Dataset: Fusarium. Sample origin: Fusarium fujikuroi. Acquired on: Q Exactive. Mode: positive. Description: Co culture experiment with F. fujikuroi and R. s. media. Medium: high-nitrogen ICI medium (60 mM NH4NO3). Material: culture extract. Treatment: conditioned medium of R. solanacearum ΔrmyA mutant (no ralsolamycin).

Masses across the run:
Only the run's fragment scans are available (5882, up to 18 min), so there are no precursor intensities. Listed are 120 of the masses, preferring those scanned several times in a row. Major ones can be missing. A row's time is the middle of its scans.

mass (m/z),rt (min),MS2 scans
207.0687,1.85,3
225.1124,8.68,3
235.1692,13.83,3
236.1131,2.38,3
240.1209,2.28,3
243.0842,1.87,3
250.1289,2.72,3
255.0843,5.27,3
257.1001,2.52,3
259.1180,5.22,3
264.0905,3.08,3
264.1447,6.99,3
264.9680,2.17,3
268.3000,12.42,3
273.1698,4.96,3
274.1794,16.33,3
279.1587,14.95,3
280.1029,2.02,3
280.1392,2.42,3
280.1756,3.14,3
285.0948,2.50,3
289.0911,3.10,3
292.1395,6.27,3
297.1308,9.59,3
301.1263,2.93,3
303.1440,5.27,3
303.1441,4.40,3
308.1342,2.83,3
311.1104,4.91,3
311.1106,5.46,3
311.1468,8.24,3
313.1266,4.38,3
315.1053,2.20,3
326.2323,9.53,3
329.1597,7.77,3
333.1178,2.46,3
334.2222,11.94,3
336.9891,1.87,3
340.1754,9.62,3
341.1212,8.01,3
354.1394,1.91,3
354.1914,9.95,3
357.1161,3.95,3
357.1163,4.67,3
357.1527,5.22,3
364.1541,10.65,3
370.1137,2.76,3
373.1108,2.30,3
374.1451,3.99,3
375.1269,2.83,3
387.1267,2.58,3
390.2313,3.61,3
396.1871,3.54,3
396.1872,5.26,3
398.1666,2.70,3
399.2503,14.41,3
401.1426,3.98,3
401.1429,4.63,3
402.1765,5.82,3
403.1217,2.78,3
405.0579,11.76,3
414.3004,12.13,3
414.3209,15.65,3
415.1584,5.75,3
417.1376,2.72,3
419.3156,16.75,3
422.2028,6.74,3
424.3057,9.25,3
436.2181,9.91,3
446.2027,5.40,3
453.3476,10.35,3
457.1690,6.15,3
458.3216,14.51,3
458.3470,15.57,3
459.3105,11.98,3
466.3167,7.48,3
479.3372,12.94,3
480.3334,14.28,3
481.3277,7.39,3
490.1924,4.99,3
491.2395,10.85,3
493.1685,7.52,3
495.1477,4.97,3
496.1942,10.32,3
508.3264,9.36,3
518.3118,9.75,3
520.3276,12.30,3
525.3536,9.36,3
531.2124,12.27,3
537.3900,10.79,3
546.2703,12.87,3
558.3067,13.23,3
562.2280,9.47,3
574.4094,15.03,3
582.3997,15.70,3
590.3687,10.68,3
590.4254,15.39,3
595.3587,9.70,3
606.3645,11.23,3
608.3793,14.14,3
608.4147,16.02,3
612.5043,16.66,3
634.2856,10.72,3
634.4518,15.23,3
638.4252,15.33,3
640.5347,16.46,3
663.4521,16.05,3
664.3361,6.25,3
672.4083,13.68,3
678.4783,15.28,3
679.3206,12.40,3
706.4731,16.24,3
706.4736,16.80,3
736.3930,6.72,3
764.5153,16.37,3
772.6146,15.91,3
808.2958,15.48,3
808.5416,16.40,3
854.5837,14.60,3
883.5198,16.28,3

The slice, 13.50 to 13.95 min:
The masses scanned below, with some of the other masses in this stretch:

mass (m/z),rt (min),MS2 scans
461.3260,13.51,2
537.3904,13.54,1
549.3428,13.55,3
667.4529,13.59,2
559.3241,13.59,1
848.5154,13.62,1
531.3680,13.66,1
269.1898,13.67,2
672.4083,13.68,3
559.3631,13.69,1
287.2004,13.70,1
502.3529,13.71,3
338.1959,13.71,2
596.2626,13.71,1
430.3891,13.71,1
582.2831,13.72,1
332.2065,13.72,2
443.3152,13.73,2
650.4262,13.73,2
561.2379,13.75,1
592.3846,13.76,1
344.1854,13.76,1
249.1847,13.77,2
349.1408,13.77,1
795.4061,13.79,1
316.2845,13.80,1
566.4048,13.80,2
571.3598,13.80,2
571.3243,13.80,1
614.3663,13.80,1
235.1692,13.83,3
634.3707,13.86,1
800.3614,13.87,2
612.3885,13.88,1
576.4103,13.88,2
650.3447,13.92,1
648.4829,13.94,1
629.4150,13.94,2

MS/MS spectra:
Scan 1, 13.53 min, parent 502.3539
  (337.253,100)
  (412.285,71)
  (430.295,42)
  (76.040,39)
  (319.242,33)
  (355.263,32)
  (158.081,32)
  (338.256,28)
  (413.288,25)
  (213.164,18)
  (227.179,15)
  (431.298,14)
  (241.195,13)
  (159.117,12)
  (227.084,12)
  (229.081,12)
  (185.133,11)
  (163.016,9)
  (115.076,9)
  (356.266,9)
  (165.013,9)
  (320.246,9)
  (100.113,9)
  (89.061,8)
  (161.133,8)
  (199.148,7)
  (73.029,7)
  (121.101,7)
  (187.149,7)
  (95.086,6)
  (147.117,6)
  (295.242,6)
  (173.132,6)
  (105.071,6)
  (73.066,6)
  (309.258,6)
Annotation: The ion is C30H48NO5+. Estimated probability 0.91.
Fragment ions:
m/z 430.295 C26H40NO4+
m/z 412.285 C26H38NO3+
m/z 355.263 C24H35O2+
m/z 337.253 C24H33O+
m/z 309.258 C23H33+
m/z 295.242 C22H31+
m/z 241.195 C18H25+
m/z 227.179 C17H23+
m/z 213.164 C16H21+
m/z 199.148 C15H19+
m/z 187.149 C14H19+
m/z 185.133 C14H17+
m/z 173.132 C13H17+
m/z 161.133 C12H17+
m/z 159.117 C12H15+
m/z 158.081 C7H12NO3+
m/z 147.117 C11H15+
m/z 121.101 C9H13+
m/z 115.076 C6H11O2+
m/z 105.071 C8H9+
m/z 100.113 C6H14N+
m/z 95.086 C7H11+
m/z 76.040 C2H6NO2+
m/z 73.066 C4H9O+
m/z 73.029 C3H5O2+

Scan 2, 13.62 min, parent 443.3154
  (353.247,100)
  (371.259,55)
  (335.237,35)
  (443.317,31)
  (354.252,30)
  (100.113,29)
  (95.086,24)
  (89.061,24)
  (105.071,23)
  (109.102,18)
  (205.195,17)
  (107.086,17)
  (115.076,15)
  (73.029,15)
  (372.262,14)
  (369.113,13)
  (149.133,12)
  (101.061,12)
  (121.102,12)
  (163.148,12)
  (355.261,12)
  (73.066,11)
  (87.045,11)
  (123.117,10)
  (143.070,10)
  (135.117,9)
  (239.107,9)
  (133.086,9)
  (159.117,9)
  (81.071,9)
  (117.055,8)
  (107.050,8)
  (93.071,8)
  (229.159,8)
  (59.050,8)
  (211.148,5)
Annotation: The ion is C28H43O4+. Estimated probability 0.94. Class: Steroids and steroid derivatives.
Fragment ions:
m/z 443.317 precursor
m/z 371.259 C24H35O3+
m/z 353.247 C24H33O2+
m/z 239.107 C16H15O2+
m/z 229.159 C16H21O+
m/z 211.148 C16H19+
m/z 205.195 C15H25+
m/z 163.148 C12H19+
m/z 159.117 C12H15+
m/z 149.133 C11H17+
m/z 135.117 C10H15+
m/z 123.117 C9H15+
m/z 121.102 C9H13+
m/z 117.055 C5H9O3+
m/z 115.076 C6H11O2+
m/z 109.102 C8H13+
m/z 107.086 C8H11+
m/z 107.050 C7H7O+
m/z 105.071 C8H9+
m/z 101.061 C5H9O2+
m/z 95.086 C7H11+
m/z 93.071 C7H9+
m/z 87.045 C4H7O2+
m/z 81.071 C6H9+
m/z 73.066 C4H9O+
m/z 73.029 C3H5O2+
m/z 59.050 C3H7O+

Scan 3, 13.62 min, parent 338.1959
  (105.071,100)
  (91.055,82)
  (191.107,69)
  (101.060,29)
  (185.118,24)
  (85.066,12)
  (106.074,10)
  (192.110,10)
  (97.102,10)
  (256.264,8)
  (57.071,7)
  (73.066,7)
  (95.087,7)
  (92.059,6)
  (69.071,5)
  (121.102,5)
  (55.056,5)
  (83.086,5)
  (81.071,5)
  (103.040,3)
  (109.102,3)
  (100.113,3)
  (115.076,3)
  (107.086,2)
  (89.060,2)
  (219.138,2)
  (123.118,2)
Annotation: Likely formula C18H24O5 ([M+NH4]+, ion C18H28NO5+). Estimated probability 0.97.
Fragment ions:
m/z 191.107 C12H15O2+
m/z 185.118 C10H17O3+
m/z 121.102 C9H13+
m/z 105.071 C8H9+
m/z 101.060 C5H9O2+
m/z 97.102 C7H13+
m/z 95.087 C7H11+
m/z 91.055 C7H7+
m/z 85.066 C5H9O+
m/z 83.086 C6H11+
m/z 81.071 C6H9+
m/z 73.066 C4H9O+
m/z 69.071 C5H9+
m/z 57.071 C4H9+

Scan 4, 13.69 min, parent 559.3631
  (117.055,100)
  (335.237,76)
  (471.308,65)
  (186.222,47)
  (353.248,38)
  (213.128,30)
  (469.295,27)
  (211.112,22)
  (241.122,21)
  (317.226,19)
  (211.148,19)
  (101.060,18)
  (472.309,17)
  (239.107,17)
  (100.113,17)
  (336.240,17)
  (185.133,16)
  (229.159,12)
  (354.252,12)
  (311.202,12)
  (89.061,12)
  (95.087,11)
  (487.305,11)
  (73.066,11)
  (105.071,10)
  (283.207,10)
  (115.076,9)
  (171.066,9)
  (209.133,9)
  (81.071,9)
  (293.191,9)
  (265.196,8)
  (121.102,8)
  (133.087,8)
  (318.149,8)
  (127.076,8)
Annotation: Low-mass fragments fit 121.102 C9H13+, 117.055 C5H9O3+, 115.076 C6H11O2+, 105.071 C8H9+, 101.060 C5H9O2+, 100.113 C6H14N+, 95.087 C7H11+, 89.061 C4H9O2+, 81.071 C6H9+, 73.066 C4H9O+. No formula scored well. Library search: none.

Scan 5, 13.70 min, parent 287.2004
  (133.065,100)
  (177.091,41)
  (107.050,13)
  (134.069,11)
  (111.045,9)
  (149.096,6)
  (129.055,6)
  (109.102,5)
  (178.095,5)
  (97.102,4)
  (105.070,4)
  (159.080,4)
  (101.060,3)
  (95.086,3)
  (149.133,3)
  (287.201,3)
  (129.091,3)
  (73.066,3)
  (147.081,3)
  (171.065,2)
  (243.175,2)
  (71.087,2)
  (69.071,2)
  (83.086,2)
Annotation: The ion is C19H27O2+. Estimated probability 1.00.
Fragment ions:
m/z 287.201 precursor
m/z 177.091 C11H13O2+
m/z 149.096 C10H13O+
m/z 133.065 C9H9O+
m/z 111.045 C6H7O2+
m/z 109.102 C8H13+
m/z 107.050 C7H7O+
m/z 97.102 C7H13+

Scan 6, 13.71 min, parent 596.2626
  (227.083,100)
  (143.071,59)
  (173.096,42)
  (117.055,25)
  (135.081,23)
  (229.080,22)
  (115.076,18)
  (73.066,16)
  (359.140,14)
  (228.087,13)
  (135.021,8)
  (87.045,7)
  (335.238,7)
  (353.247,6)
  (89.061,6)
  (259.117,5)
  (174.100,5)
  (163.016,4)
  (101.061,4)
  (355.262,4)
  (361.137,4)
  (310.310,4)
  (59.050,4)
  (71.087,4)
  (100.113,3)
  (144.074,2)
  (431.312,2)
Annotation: Tentative composition C30H43ClNO9+. Estimated probability 0.88. Class: Benzene and substituted derivatives.
Fragment ions:
m/z 359.140 C21H24ClO3+
m/z 259.117 C12H19O6+
m/z 227.083 C12H16ClO2+
m/z 173.096 C12H13O+
m/z 163.016 C6H8ClO3+
m/z 135.081 C9H11O+
m/z 135.021 C5H8ClO2+
m/z 117.055 C5H9O3+
m/z 115.076 C6H11O2+
m/z 89.061 C4H9O2+
m/z 87.045 C4H7O2+
m/z 73.066 C4H9O+

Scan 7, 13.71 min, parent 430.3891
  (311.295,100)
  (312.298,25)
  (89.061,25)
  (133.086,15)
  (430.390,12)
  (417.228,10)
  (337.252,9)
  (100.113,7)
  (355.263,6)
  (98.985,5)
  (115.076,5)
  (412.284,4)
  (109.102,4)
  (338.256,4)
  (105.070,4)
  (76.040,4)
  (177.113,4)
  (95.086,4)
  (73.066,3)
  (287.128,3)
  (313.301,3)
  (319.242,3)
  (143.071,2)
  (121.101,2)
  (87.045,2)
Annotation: Low-mass fragments fit 100.113 C6H14N+, 89.061 C4H9O2+. Commonly read as 89.061 (polyethylene glycol unit), though other structures fit. No formula scored well. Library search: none.

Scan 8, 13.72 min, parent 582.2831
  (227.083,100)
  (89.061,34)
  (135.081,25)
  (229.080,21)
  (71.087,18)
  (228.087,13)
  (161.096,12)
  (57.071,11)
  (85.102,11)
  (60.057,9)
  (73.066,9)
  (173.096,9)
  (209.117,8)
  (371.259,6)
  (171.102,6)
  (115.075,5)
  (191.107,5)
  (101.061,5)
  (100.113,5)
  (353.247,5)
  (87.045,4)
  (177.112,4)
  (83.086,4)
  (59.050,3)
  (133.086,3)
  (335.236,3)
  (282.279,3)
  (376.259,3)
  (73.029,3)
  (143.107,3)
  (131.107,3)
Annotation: Low-mass fragments fit 89.061 C4H9O2+, 85.102 C6H13+, 73.066 C4H9O+, 71.087 C5H11+, 57.071 C4H9+. Commonly read as 89.061 (polyethylene glycol unit), though other structures fit. Formula candidates: C29H45NO9P+, score 0.13. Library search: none.

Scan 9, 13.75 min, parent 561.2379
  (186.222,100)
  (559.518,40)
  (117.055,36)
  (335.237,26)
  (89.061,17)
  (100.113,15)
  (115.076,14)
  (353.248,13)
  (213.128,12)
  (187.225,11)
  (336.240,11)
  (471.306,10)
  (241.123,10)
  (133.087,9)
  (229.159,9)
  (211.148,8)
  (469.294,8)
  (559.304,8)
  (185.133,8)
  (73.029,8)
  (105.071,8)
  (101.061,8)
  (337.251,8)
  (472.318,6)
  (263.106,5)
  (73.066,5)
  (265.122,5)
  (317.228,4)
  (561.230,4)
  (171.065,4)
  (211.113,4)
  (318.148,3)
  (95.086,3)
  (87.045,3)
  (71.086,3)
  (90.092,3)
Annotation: Low-mass fragments fit 117.055 C5H9O3+, 105.071 C8H9+, 101.061 C5H9O2+, 100.113 C6H14N+, 89.061 C4H9O2+, 73.029 C3H5O2+. Commonly read as 89.061 (polyethylene glycol unit), though other structures fit. No formula scored well. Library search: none.

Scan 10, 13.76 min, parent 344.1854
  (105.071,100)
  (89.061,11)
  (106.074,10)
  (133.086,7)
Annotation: Likely formula C20H22O4 ([M+NH4]+, ion C20H26NO4+). Estimated probability 0.97.
Fragment ions:
m/z 105.071 C8H9+

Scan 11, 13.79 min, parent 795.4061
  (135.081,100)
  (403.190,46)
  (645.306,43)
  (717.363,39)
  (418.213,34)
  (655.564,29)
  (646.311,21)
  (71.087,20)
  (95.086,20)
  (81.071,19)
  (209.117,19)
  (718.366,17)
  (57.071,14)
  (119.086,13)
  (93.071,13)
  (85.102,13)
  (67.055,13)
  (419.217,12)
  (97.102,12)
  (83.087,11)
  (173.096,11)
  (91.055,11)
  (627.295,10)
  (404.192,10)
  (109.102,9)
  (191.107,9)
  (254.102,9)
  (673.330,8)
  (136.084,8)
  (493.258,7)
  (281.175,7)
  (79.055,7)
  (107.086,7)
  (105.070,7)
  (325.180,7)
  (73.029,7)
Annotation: Precursor loses C6H6 to 717.363. Low-mass fragments fit 119.086 C9H11+, 109.102 C8H13+, 107.086 C8H11+, 105.070 C8H9+, 97.102 C7H13+, 95.086 C7H11+, 93.071 C7H9+, 91.055 C7H7+, 85.102 C6H13+, 83.087 C6H11+, 81.071 C6H9+, 79.055 C6H7+, 73.029 C3H5O2+, 71.087 C5H11+, 67.055 C5H7+, 57.071 C4H9+. No formula scored well. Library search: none.

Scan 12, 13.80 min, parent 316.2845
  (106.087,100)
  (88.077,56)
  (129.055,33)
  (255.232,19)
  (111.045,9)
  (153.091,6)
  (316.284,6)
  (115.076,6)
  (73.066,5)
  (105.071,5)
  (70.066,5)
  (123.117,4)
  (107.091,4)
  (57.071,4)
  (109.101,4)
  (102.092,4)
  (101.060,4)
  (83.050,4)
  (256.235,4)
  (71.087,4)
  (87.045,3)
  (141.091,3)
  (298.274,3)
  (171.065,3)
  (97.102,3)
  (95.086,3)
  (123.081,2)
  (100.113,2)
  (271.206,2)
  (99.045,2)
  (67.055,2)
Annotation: Tentatively N,N-bis(2-hydroxyethyl)tetradecanamide, CCCCCCCCCCCCCC(=O)N(CCO)CCO or a related isomer (C18H37NO3, [M+H]+). Estimated probability 0.70. Class: Fatty Acyls.
Fragment ions:
m/z 316.284 precursor
m/z 255.232 C16H31O2+
m/z 153.091 C9H13O2+
m/z 129.055 C6H9O3+
m/z 123.117 C9H15+
m/z 115.076 C6H11O2+
m/z 111.045 C6H7O2+
m/z 109.101 C8H13+
m/z 106.087 C4H12NO2+
m/z 105.071 C8H9+
m/z 88.077 C4H10NO+
m/z 73.066 C4H9O+
m/z 70.066 C4H8N+
m/z 57.071 C4H9+

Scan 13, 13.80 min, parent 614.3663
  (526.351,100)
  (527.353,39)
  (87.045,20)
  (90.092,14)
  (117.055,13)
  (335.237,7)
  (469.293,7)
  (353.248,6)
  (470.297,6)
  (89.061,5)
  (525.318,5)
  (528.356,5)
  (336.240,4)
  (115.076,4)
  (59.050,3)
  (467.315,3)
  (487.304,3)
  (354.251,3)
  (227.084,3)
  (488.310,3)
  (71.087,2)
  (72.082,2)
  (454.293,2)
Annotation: The ion is C33H53NNaO8+. Estimated probability 0.96. Class: Steroids and steroid derivatives. Another ion of the same compound would help confirm this.
Fragment ions:
m/z 526.351 C30H49NNaO5+
m/z 525.318 C30H46NaO6+
m/z 469.293 C27H42NaO5+
m/z 336.240 C16H34NO6+
m/z 117.055 C5H9O3+
m/z 90.092 C4H12NO+
m/z 87.045 C4H7O2+

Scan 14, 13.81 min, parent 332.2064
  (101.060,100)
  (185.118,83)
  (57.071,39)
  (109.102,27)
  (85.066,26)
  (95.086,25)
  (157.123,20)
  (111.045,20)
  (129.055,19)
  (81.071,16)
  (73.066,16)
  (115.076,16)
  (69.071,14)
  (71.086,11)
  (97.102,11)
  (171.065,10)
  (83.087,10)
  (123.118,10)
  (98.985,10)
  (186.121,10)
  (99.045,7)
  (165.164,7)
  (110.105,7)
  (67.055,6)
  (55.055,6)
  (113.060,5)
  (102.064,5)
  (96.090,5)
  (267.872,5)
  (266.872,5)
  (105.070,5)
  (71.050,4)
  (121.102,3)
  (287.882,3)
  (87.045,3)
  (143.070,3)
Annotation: Likely formula C16H26O6 ([M+NH4]+, ion C16H30NO6+). Estimated probability 0.98.
Fragment ions:
m/z 185.118 C10H17O3+
m/z 171.065 C8H11O4+
m/z 165.164 C12H21+
m/z 157.123 C9H17O2+
m/z 129.055 C6H9O3+
m/z 123.118 C9H15+
m/z 115.076 C6H11O2+
m/z 113.060 C6H9O2+
m/z 111.045 C6H7O2+
m/z 109.102 C8H13+
m/z 105.070 C8H9+
m/z 101.060 C5H9O2+
m/z 99.045 C5H7O2+
m/z 97.102 C7H13+
m/z 95.086 C7H11+
m/z 85.066 C5H9O+
m/z 83.087 C6H11+
m/z 81.071 C6H9+
m/z 73.066 C4H9O+
m/z 71.086 C5H11+
m/z 69.071 C5H9+
m/z 67.055 C5H7+
m/z 57.071 C4H9+
m/z 55.055 C4H7+

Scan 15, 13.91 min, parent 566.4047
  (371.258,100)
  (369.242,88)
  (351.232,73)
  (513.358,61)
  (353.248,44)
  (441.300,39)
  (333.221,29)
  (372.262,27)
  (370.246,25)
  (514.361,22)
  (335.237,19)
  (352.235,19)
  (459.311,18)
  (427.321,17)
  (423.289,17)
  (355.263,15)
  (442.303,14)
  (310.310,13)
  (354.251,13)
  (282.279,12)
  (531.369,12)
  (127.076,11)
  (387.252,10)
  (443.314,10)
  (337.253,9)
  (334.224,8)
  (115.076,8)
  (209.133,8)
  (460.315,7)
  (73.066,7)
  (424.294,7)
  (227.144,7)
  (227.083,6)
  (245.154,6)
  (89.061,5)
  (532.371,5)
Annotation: Precursor loses H2O + NH3 to 531.369. Low-mass fragments fit 89.061 C4H9O2+, 73.066 C4H9O+. No formula scored well. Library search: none.

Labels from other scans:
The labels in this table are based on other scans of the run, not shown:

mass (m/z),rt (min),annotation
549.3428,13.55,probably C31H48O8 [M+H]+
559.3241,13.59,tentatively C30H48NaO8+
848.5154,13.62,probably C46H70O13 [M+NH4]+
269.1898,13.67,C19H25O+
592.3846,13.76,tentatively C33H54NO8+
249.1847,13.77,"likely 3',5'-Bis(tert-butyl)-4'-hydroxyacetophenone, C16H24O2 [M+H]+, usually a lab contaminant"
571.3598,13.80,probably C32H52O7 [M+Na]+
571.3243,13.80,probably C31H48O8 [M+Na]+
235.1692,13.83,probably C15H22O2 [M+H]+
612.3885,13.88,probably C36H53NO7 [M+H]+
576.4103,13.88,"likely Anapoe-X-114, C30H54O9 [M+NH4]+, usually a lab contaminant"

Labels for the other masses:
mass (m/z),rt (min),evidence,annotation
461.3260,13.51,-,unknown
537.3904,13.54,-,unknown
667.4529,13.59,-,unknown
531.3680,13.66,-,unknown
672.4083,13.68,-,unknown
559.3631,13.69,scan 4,unknown
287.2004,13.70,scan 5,C19H27O2+
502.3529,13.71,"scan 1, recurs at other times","C30H48NO5+ (perhaps background, or a peak's tail)"
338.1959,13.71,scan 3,probably C18H24O5 [M+NH4]+
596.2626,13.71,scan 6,tentatively C30H43ClNO9+
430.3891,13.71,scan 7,unknown
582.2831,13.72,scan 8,unknown
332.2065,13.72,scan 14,probably C16H26O6 [M+NH4]+
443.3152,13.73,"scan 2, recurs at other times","C28H43O4+ (perhaps background, or a peak's tail)"
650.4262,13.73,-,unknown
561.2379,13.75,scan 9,unknown
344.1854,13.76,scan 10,probably C20H22O4 [M+NH4]+
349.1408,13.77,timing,probably [M+Na]+ of the molecule that gives 344.1854 (C20H22O4)
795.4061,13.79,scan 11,unknown
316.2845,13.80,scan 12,"tentatively N,N-bis(2-hydroxyethyl)tetradecanamide or an isomer, C18H37NO3 [M+H]+, usually a lab contaminant"
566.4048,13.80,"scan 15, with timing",probably [M+NH4]+ of the molecule that gives 571.3598 (C32H52O7)
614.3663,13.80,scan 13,probably C33H53NNaO8+
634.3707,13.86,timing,probably [M+Na]+ of the molecule that gives 612.3885 (C36H53NO7)
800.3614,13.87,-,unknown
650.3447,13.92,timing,probably [M+K]+ of the molecule that gives 612.3885 (C36H53NO7)
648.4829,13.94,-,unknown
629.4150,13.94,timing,probably [M+NH4]+ of the molecule that gives 612.3885 (C36H53NO7)

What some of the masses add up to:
- At 13.76 min, 2 masses probably come from one molecule, C20H22O4: 344.1854 [M+NH4]+ and 349.1408 [M+Na]+.
- At 13.80 min, 2 masses probably come from one molecule, C32H52O7: 571.3598 [M+Na]+ and 566.4048 [M+NH4]+.
- At 13.88 min, 4 masses probably come from one molecule, C36H53NO7: 612.3885 [M+H]+, 634.3707 [M+Na]+, 629.4150 [M+NH4]+ and 650.3447 [M+K]+.